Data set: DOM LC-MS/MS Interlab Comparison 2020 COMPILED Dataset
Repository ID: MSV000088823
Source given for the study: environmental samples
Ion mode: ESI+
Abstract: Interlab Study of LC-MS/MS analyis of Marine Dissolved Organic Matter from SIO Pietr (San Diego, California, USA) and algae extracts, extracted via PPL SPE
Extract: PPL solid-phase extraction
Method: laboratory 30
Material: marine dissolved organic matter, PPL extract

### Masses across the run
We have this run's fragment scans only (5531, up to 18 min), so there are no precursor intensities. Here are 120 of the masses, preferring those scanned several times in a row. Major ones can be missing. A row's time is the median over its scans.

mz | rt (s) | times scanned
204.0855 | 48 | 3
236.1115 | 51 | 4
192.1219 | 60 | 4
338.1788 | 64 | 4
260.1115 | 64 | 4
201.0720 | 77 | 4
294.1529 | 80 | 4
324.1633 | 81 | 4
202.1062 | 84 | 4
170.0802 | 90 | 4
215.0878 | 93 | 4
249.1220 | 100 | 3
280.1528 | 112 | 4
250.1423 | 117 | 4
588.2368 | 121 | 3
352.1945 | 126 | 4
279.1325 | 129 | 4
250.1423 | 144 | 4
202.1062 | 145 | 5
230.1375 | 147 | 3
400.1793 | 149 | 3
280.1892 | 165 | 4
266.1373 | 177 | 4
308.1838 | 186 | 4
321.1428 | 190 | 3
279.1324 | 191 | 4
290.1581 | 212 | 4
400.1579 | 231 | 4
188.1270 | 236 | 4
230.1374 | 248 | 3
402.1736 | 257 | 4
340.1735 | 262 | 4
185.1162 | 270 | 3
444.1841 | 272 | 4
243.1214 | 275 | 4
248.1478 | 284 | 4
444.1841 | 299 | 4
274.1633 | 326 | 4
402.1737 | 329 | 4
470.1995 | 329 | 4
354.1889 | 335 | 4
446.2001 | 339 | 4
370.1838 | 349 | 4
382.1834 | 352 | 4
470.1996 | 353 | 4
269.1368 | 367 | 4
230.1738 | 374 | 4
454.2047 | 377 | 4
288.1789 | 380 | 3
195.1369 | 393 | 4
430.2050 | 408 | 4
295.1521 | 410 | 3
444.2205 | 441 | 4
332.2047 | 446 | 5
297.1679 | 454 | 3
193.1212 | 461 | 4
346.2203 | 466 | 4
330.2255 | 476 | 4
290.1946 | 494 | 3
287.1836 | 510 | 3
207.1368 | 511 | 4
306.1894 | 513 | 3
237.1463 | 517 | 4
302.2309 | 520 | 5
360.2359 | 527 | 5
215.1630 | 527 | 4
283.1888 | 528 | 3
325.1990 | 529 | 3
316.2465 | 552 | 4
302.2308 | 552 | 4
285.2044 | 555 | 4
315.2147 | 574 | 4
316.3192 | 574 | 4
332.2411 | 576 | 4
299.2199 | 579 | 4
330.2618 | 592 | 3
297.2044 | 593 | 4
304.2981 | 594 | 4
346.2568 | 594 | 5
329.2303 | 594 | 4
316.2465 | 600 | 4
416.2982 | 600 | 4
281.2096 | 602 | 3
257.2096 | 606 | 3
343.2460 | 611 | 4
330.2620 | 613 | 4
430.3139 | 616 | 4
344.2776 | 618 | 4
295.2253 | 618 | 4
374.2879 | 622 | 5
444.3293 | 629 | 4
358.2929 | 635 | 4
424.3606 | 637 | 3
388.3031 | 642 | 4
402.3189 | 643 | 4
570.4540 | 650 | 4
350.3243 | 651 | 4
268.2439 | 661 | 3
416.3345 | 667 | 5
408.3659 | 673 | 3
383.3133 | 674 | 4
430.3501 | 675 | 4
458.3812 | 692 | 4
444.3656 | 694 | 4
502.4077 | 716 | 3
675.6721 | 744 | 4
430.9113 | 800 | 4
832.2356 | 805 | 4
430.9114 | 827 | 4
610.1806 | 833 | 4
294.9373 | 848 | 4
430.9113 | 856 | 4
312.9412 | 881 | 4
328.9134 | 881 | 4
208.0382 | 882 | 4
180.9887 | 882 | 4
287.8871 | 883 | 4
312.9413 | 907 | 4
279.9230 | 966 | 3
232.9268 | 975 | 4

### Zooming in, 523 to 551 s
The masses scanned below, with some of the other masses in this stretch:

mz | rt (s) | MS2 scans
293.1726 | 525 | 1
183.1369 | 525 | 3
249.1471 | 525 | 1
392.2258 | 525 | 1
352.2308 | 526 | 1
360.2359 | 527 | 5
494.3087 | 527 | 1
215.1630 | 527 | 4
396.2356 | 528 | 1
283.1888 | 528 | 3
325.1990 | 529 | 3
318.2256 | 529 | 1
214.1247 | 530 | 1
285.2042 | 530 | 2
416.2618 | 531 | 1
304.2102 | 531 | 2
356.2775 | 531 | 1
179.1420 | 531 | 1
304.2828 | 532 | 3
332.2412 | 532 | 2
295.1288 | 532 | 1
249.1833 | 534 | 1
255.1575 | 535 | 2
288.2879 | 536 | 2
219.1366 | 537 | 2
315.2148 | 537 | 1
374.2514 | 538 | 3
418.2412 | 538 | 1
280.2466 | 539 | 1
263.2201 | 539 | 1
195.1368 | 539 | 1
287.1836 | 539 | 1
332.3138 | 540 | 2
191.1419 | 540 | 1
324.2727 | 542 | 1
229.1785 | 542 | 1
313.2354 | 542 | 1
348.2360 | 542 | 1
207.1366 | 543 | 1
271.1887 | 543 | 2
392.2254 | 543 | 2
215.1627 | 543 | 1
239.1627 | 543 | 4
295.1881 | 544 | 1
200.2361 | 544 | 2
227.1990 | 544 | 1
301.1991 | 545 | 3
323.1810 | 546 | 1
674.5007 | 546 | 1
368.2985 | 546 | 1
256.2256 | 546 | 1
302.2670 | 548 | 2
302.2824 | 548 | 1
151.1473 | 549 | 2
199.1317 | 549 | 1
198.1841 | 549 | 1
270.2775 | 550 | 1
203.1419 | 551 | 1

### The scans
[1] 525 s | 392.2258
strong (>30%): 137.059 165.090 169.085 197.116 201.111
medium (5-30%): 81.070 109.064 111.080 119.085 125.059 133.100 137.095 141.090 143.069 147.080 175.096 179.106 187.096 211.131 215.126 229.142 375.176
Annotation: Likely formula C18H30O8 ([M+NH4]+, ion C18H34NO8+).
Peak assignments: 229.142 = C12H21O4+; 215.126 = C11H19O4+; 211.131 = C12H19O3+; 201.111 = C10H17O4+; 197.116 = C11H17O3+; 187.096 = C9H15O4+; 179.106 = C11H15O2+; 175.096 = C8H15O4+; 169.085 = C9H13O3+; 165.090 = C10H13O2+; 147.080 = C10H11O+; 143.069 = C7H11O3+; 141.090 = C8H13O2+; 137.095 = C9H13O+; 137.059 = C8H9O2+; 133.100 = C10H13+; 125.059 = C7H9O2+; 119.085 = C9H11+; 111.080 = C7H11O+; 109.064 = C7H9O+; 81.070 = C6H9+

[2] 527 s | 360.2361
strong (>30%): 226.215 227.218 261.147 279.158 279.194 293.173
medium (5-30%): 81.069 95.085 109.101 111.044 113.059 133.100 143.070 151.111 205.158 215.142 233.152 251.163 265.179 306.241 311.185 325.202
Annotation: Composition C18H34NO6+; not identified further.
Peak assignments: 293.173 = C17H25O4+; 279.194 = C17H27O3+; 279.158 = C16H23O4+; 265.179 = C16H25O3+; 261.147 = C16H21O3+; 251.163 = C15H23O3+; 233.152 = C15H21O2+; 226.215 = C14H28NO+; 215.142 = C15H19O+; 151.111 = C10H15O+; 143.070 = C7H11O3+; 133.100 = C10H13+; 113.059 = C6H9O2+; 111.044 = C6H7O2+; 109.101 = C8H13+; 95.085 = C7H11+; 81.069 = C6H9+

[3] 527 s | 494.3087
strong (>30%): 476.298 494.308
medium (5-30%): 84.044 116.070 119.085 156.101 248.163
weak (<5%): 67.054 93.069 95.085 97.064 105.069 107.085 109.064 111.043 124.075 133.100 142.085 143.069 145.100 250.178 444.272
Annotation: Composition C27H44NO7+; not identified further.
Peak assignments: 494.308 = C27H44NO7+ (precursor); 476.298 = C27H42NO6+ loss of H2O; 444.272 = C26H38NO5+; 250.178 = C15H24NO2+; 248.163 = C15H22NO2+; 156.101 = C8H14NO2+; 145.100 = C11H13+; 143.069 = C7H11O3+; 142.085 = C7H12NO2+; 133.100 = C10H13+; 124.075 = C7H10NO+; 119.085 = C9H11+; 116.070 = C5H10NO2+; 111.043 = C6H7O2+; 109.064 = C7H9O+; 107.085 = C8H11+; 105.069 = C8H9+; 97.064 = C6H9O+; 95.085 = C7H11+; 93.069 = C7H9+; 84.044 = C4H6NO+; 67.054 = C5H7+

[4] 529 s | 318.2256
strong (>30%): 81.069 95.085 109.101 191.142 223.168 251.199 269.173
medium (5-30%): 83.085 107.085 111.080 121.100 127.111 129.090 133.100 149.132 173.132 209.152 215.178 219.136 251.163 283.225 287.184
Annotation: Tentative composition C16H32NO5+.
Peak assignments: 287.184 = C15H27O5+ loss of CH5N; 269.173 = C15H25O4+; 251.163 = C15H23O3+; 223.168 = C14H23O2+; 219.136 = C14H19O2+; 209.152 = C13H21O2+; 191.142 = C13H19O+; 173.132 = C13H17+; 149.132 = C11H17+; 133.100 = C10H13+; 129.090 = C7H13O2+; 127.111 = C8H15O+; 121.100 = C9H13+; 111.080 = C7H11O+; 109.101 = C8H13+; 107.085 = C8H11+; 95.085 = C7H11+; 83.085 = C6H11+; 81.069 = C6H9+

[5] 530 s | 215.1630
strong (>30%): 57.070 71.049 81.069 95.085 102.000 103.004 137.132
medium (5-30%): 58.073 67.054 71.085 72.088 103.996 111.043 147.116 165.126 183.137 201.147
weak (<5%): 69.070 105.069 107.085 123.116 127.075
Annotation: Likely formula C12H22O3 ([M+H]+, ion C12H23O3+).
Peak assignments: 201.147 = C11H21O3+ loss of CH2; 183.137 = C11H19O2+ loss of CH4O; 165.126 = C11H17O+; 147.116 = C11H15+; 137.132 = C10H17+ loss of C2H6O3; 127.075 = C7H11O2+ loss of C5H12O; 123.116 = C9H15+ loss of C3H8O3; 111.043 = C6H7O2+; 105.069 = C8H9+; 95.085 = C7H11+; 81.069 = C6H9+; 71.085 = C5H11+; 71.049 = C4H7O+; 69.070 = C5H9+; 67.054 = C5H7+; 57.070 = C4H9+

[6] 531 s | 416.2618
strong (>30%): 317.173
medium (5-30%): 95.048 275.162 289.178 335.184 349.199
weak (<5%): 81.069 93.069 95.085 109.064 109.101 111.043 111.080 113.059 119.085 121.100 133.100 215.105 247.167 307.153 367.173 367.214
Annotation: Likely formula C21H34O7 ([M+NH4]+, ion C21H38NO7+).
Peak assignments: 349.199 = C20H29O5+; 335.184 = C19H27O5+; 317.173 = C19H25O4+; 289.178 = C18H25O3+; 95.048 = C6H7O+

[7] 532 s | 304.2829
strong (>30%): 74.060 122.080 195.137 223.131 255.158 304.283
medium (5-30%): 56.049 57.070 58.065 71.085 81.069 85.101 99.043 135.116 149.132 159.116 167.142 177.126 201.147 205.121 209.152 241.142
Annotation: Tentative composition C17H38NO3+.

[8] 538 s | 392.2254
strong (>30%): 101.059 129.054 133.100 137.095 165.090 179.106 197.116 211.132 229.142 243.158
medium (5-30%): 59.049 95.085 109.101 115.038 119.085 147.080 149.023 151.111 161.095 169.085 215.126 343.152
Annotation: Likely formula C18H30O8 ([M+NH4]+, ion C18H34NO8+).
Peak assignments: 243.158 = C13H23O4+; 229.142 = C12H21O4+; 215.126 = C11H19O4+; 211.132 = C12H19O3+; 197.116 = C11H17O3+; 179.106 = C11H15O2+; 169.085 = C9H13O3+; 165.090 = C10H13O2+; 161.095 = C11H13O+; 151.111 = C10H15O+; 149.023 = C8H5O3+; 147.080 = C10H11O+; 137.095 = C9H13O+; 133.100 = C10H13+; 129.054 = C6H9O3+; 119.085 = C9H11+; 115.038 = C5H7O3+; 109.101 = C8H13+; 101.059 = C5H9O2+; 95.085 = C7H11+; 59.049 = C3H7O+

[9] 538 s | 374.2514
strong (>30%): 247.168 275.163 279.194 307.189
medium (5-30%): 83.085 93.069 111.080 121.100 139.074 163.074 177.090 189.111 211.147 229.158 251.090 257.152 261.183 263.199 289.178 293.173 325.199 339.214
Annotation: Tentatively dimethyl 6,12-dioxoheptadecanedioate, COC(=O)CCCCC(=O)CCCCCC(=O)CCCCC(=O)OC or a related isomer (C19H32O6, [M+NH4]+). Likely class: Fatty Acyls.
Peak assignments: 339.214 = C19H31O5+ loss of H2O + NH3; 325.199 = C18H29O5+; 307.189 = C18H27O4+; 293.173 = C17H25O4+; 289.178 = C18H25O3+; 279.194 = C17H27O3+; 275.163 = C17H23O3+; 263.199 = C17H27O2+; 261.183 = C17H25O2+; 257.152 = C17H21O2+; 247.168 = C16H23O2+; 229.158 = C16H21O+; 211.147 = C16H19+; 189.111 = C9H17O4+; 177.090 = C11H13O2+; 163.074 = C10H11O2+; 139.074 = C8H11O2+; 121.100 = C9H13+; 111.080 = C7H11O+; 93.069 = C7H9+; 83.085 = C6H11+

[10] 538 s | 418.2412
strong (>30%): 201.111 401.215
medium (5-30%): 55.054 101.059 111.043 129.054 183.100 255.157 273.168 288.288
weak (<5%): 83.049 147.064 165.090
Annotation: Composition C20H36NO8+; not identified further. Likely class: Carboxylic acids and derivatives.
Peak assignments: 401.215 = C20H33O8+ loss of NH3; 273.168 = C14H25O5+; 255.157 = C14H23O4+; 201.111 = C10H17O4+; 183.100 = C10H15O3+; 129.054 = C6H9O3+; 111.043 = C6H7O2+; 101.059 = C5H9O2+; 55.054 = C4H7+

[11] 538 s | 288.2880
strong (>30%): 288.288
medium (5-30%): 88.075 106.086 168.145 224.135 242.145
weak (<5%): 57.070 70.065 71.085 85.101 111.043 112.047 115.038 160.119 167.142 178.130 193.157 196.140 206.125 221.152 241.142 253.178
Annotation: Composition C17H38NO2+; not identified further.

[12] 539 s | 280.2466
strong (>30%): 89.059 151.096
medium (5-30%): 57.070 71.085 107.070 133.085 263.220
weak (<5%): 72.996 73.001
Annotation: Likely formula C14H30O4 ([M+NH4]+, ion C14H34NO4+). Likely class: Organooxygen compounds.
Peak assignments: 263.220 = C14H31O4+ loss of NH3; 151.096 = C6H15O4+; 107.070 = C4H11O3+; 71.085 = C5H11+; 57.070 = C4H9+
Chance of each structure for C14H30O4 [M+NH4]+: 2-[2-(2-octoxyethoxy)ethoxy]ethanol, CCCCCCCCOCCOCCOCCO: 0.43; other: 0.57

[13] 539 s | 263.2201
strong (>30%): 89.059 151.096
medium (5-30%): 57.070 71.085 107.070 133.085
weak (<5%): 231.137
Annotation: Appears at about the same time as scan 12, and together they fit one molecule, C14H30O4, as [M+NH4]+ there and [M+H]+ here. [M+H]+ of C14H30O4; best candidate, uncertain: 2-[2-(2-octoxyethoxy)ethoxy]ethanol, CCCCCCCCOCCOCCOCCO. Likely class: Organooxygen compounds.
Peak assignments: 151.096 = C6H15O4+; 107.070 = C4H11O3+; 71.085 = C5H11+; 57.070 = C4H9+
Chance of each structure for C14H30O4 [M+H]+: 2-[2-(2-octoxyethoxy)ethoxy]ethanol, CCCCCCCCOCCOCCOCCO: 0.58; 2-[2-[2-(2-ethylhexoxy)ethoxy]ethoxy]ethanol, CCCCC(CC)COCCOCCOCCO: 0.04; other: 0.38

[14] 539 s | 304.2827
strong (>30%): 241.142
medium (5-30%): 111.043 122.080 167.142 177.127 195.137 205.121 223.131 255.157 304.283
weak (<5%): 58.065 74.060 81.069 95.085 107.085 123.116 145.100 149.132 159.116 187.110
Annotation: Tentative composition C17H38NO3+. Another ion of the same compound would help confirm this. Some main peaks are unassigned, so the spectrum may be mixed.

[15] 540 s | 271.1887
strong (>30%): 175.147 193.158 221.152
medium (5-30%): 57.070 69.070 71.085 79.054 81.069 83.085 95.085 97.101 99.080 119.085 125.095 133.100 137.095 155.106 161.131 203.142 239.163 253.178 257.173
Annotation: Tentatively the lipid FA 14:2;O2 methyl ester (C15H26O4, [M+H]+).
Peak assignments: 257.173 = C14H25O4+ loss of CH2; 253.178 = C15H25O3+ loss of H2O; 239.163 = C14H23O3+ loss of CH4O; 221.152 = C14H21O2+; 203.142 = C14H19O+; 193.158 = C13H21O+ loss of C2H6O3; 175.147 = C13H19+; 161.131 = C12H17+; 155.106 = C9H15O2+; 137.095 = C9H13O+; 133.100 = C10H13+; 125.095 = C8H13O+; 119.085 = C9H11+; 99.080 = C6H11O+; 97.101 = C7H13+; 95.085 = C7H11+; 83.085 = C6H11+; 81.069 = C6H9+; 79.054 = C6H7+; 71.085 = C5H11+; 69.070 = C5H9+; 57.070 = C4H9+

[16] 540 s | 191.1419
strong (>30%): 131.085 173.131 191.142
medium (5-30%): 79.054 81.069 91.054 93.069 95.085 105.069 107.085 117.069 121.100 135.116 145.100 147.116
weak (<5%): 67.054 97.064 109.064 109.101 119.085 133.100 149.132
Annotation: Composition C13H19O+; not identified further.
Peak assignments: 191.142 = C13H19O+ (precursor); 173.131 = C13H17+ loss of H2O; 149.132 = C11H17+ loss of C2H2O; 147.116 = C11H15+ loss of C2H4O; 145.100 = C11H13+ loss of C2H6O; 135.116 = C10H15+ loss of C3H4O; 133.100 = C10H13+ loss of C3H6O; 131.085 = C10H11+ loss of C3H8O; 121.100 = C9H13+ loss of C4H6O; 119.085 = C9H11+ loss of C4H8O; 117.069 = C9H9+ loss of C4H10O; 109.101 = C8H13+ loss of C5H6O; 109.064 = C7H9O+ loss of C6H10; 107.085 = C8H11+ loss of C5H8O; 105.069 = C8H9+ loss of C5H10O; 97.064 = C6H9O+ loss of C7H10; 95.085 = C7H11+ loss of C6H8O; 93.069 = C7H9+ loss of C6H10O; 91.054 = C7H7+; 81.069 = C6H9+; 79.054 = C6H7+; 67.054 = C5H7+

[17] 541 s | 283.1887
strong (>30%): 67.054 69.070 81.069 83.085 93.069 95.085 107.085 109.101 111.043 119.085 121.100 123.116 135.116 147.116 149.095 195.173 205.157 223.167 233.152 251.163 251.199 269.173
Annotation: Likely formula C16H26O4 ([M+H]+, ion C16H27O4+).
Peak assignments: 269.173 = C15H25O4+ loss of CH2; 251.163 = C15H23O3+ loss of CH4O; 233.152 = C15H21O2+; 223.167 = C14H23O2+ loss of C2H4O2; 205.157 = C14H21O+ loss of C2H6O3; 195.173 = C13H23O+ loss of C3H4O3; 149.095 = C10H13O+; 147.116 = C11H15+; 135.116 = C10H15+; 123.116 = C9H15+; 121.100 = C9H13+; 119.085 = C9H11+; 111.043 = C6H7O2+; 109.101 = C8H13+; 107.085 = C8H11+; 95.085 = C7H11+; 93.069 = C7H9+; 83.085 = C6H11+; 81.069 = C6H9+; 69.070 = C5H9+; 67.054 = C5H7+

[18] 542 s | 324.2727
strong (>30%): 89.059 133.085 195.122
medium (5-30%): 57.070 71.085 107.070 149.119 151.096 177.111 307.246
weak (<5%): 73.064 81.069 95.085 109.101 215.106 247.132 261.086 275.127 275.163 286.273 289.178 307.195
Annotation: Likely formula C16H34O5 ([M+NH4]+, ion C16H38NO5+). Likely class: Organooxygen compounds.
Peak assignments: 307.246 = C16H35O5+ loss of NH3; 195.122 = C8H19O5+; 177.111 = C8H17O4+; 151.096 = C6H15O4+; 133.085 = C6H13O3+; 109.101 = C8H13+; 107.070 = C4H11O3+; 89.059 = C4H9O2+; 71.085 = C5H11+; 57.070 = C4H9+
Chance of each structure for C16H34O5 [M+NH4]+: CCCCCCCCOCCOCCOCCOCCO: 0.10; other: 0.90

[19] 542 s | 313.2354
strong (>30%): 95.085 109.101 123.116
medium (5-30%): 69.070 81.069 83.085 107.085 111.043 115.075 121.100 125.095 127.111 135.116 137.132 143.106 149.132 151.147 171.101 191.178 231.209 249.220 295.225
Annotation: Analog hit: Nephrosteranic acid | CCCCCCCCCCCC1OC(=O)C(C)C1C(=O)O | [M+H]+ | delta +14.0157 | +CH2. 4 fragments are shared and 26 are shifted. Likely C18H32O4, observed as [M+H]+. The formula is firmer than the structure.
Peak assignments: 295.225 = C18H31O3+ loss of H2O; 249.220 = C17H29O+ loss of CH2O2 + H2O; 231.209 = C17H27+; 191.178 = C14H23+; 151.147 = C11H19+; 149.132 = C11H17+; 137.132 = C10H17+; 135.116 = C10H15+; 125.095 = C8H13O+; 123.116 = C9H15+; 121.100 = C9H13+; 109.101 = C8H13+; 107.085 = C8H11+; 95.085 = C7H11+; 83.085 = C6H11+; 81.069 = C6H9+; 69.070 = C5H9+

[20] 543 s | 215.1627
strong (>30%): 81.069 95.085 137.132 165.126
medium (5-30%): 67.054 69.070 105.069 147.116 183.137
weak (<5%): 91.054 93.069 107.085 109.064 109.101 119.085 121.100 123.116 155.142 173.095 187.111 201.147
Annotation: Composition C12H23O3+; not identified further.
Peak assignments: 183.137 = C11H19O2+ loss of CH4O; 165.126 = C11H17O+; 155.142 = C10H19O+ loss of C2H4O2; 147.116 = C11H15+; 137.132 = C10H17+ loss of C2H6O3; 123.116 = C9H15+ loss of C3H8O3; 107.085 = C8H11+; 105.069 = C8H9+; 95.085 = C7H11+; 81.069 = C6H9+; 69.070 = C5H9+; 67.054 = C5H7+

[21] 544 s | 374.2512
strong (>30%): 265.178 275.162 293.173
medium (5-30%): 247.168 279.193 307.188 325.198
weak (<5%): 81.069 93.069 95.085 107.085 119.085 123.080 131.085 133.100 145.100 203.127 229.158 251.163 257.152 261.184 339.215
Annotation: Likely formula C19H32O6 ([M+NH4]+, ion C19H36NO6+).
Peak assignments: 307.188 = C18H27O4+; 293.173 = C17H25O4+; 279.193 = C17H27O3+; 275.162 = C17H23O3+; 265.178 = C16H25O3+; 247.168 = C16H23O2+

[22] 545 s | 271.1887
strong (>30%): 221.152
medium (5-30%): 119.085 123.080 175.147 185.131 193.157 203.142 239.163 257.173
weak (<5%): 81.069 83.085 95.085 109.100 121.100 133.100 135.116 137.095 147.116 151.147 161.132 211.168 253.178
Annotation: Tentatively the lipid FA 14:2;O2 methyl ester (C15H26O4, [M+H]+).
Peak assignments: 257.173 = C14H25O4+ loss of CH2; 239.163 = C14H23O3+ loss of CH4O; 221.152 = C14H21O2+; 203.142 = C14H19O+; 193.157 = C13H21O+ loss of C2H6O3; 185.131 = C14H17+; 175.147 = C13H19+; 137.095 = C9H13O+; 123.080 = C8H11O+; 119.085 = C9H11+; 95.085 = C7H11+

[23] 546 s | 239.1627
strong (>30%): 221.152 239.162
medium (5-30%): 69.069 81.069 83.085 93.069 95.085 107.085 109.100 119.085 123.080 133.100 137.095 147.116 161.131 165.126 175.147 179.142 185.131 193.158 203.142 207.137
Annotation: Composition C14H23O3+; not identified further.
Peak assignments: 239.162 = C14H23O3+ (precursor); 221.152 = C14H21O2+ loss of H2O; 207.137 = C13H19O2+ loss of CH4O; 203.142 = C14H19O+ loss of 2 H2O; 193.158 = C13H21O+ loss of CH2O2; 185.131 = C14H17+ loss of 3 H2O; 179.142 = C12H19O+ loss of C2H4O2; 175.147 = C13H19+ loss of CH2O2 + H2O; 165.126 = C11H17O+ loss of C3H6O2; 161.131 = C12H17+ loss of C2H6O3; 147.116 = C11H15+ loss of C3H8O3; 137.095 = C9H13O+; 133.100 = C10H13+; 123.080 = C8H11O+; 119.085 = C9H11+; 109.100 = C8H13+; 107.085 = C8H11+; 95.085 = C7H11+; 93.069 = C7H9+; 83.085 = C6H11+; 81.069 = C6H9+; 69.069 = C5H9+

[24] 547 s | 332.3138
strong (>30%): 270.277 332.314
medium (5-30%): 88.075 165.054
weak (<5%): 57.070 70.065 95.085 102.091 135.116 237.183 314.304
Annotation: Composition C19H42NO3+; not identified further.
Peak assignments: 332.314 = C19H42NO3+ (precursor); 314.304 = C19H40NO2+ loss of H2O; 270.277 = C17H36NO+ loss of C2H6O2; 102.091 = C5H12NO+; 88.075 = C4H10NO+; 70.065 = C4H8N+

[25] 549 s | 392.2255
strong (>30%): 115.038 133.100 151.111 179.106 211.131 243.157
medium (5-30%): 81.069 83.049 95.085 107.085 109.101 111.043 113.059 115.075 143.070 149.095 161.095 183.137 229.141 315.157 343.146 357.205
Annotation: Likely formula C18H30O8 ([M+NH4]+, ion C18H34NO8+).
Peak assignments: 243.157 = C13H23O4+; 229.141 = C12H21O4+; 211.131 = C12H19O3+; 183.137 = C11H19O2+; 179.106 = C11H15O2+; 161.095 = C11H13O+; 151.111 = C10H15O+; 149.095 = C10H13O+; 143.070 = C7H11O3+; 133.100 = C10H13+; 115.075 = C6H11O2+; 115.038 = C5H7O3+; 113.059 = C6H9O2+; 111.043 = C6H7O2+; 109.101 = C8H13+; 107.085 = C8H11+; 95.085 = C7H11+; 83.049 = C5H7O+; 81.069 = C6H9+

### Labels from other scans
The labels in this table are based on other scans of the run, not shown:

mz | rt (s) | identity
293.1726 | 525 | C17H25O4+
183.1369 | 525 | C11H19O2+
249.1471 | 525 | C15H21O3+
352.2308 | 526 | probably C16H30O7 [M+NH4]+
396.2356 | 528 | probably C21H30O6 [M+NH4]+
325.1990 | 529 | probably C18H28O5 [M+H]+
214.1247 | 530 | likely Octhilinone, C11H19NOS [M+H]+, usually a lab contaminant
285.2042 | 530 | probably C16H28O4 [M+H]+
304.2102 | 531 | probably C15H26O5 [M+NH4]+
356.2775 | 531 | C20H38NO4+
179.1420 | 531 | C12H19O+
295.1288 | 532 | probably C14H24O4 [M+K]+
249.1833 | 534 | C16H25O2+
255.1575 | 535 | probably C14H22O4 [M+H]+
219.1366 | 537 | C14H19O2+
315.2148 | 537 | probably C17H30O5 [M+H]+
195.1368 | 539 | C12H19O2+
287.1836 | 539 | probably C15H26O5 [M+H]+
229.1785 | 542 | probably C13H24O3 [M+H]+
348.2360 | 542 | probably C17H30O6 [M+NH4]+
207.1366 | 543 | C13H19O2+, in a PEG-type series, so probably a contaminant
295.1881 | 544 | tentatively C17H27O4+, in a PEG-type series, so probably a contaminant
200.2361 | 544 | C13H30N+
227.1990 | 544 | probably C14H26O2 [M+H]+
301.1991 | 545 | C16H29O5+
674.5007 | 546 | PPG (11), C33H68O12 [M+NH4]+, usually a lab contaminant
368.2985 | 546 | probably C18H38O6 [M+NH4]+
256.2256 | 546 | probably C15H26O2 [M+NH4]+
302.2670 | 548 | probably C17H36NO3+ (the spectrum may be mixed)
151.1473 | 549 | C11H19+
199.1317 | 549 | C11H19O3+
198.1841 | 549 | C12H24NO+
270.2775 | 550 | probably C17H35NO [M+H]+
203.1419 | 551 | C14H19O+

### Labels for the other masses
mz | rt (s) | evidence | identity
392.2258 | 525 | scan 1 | probably C18H30O8 [M+NH4]+
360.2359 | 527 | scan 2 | C18H34NO6+
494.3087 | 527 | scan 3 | C27H44NO7+
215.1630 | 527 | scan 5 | probably C12H22O3 [M+H]+
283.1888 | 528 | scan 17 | probably C16H26O4 [M+H]+
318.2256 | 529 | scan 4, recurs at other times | tentatively C16H32NO5+ (perhaps background, or a peak's tail)
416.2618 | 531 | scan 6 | probably C21H34O7 [M+NH4]+
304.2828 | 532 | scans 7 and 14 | tentatively C17H38NO3+
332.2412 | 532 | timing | probably [M+NH4]+ of the molecule that gives 315.2148 (C17H30O5)
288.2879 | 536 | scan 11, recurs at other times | probably C17H38NO2+ (perhaps background, or a peak's tail)
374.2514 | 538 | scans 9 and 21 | tentatively dimethyl 6,12-dioxoheptadecanedioate or an isomer, C19H32O6 [M+NH4]+
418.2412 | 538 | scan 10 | C20H36NO8+
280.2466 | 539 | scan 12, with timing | probably [M+NH4]+ of the molecule that gives 263.2201 (tentatively 2-[2-(2-octoxyethoxy)ethoxy]ethanol), usually a lab contaminant
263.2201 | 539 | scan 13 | tentatively 2-[2-(2-octoxyethoxy)ethoxy]ethanol, C14H30O4 [M+H]+, usually a lab contaminant
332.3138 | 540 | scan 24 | C19H42NO3+
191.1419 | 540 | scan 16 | C13H19O+
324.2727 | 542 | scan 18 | probably C16H34O5 [M+NH4]+
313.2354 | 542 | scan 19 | probably C18H32O4 [M+H]+
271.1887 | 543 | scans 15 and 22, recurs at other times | tentatively FA 14:2;O2 methyl ester, C15H26O4 [M+H]+ (perhaps background, or a peak's tail)
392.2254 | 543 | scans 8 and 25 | probably C18H30O8 [M+NH4]+
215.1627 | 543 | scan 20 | C12H23O3+
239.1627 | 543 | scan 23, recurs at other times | C14H23O3+ (perhaps background, or a peak's tail)
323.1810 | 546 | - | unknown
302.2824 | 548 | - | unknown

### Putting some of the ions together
- At 537 s, 2 masses probably come from one molecule, C17H30O5: 315.2148 [M+H]+ and 332.2412 [M+NH4]+.
- At 539 s, 2 masses probably come from one molecule, tentatively 2-[2-(2-octoxyethoxy)ethoxy]ethanol (C14H30O4), usually a lab contaminant: 263.2201 [M+H]+ and 280.2466 [M+NH4]+.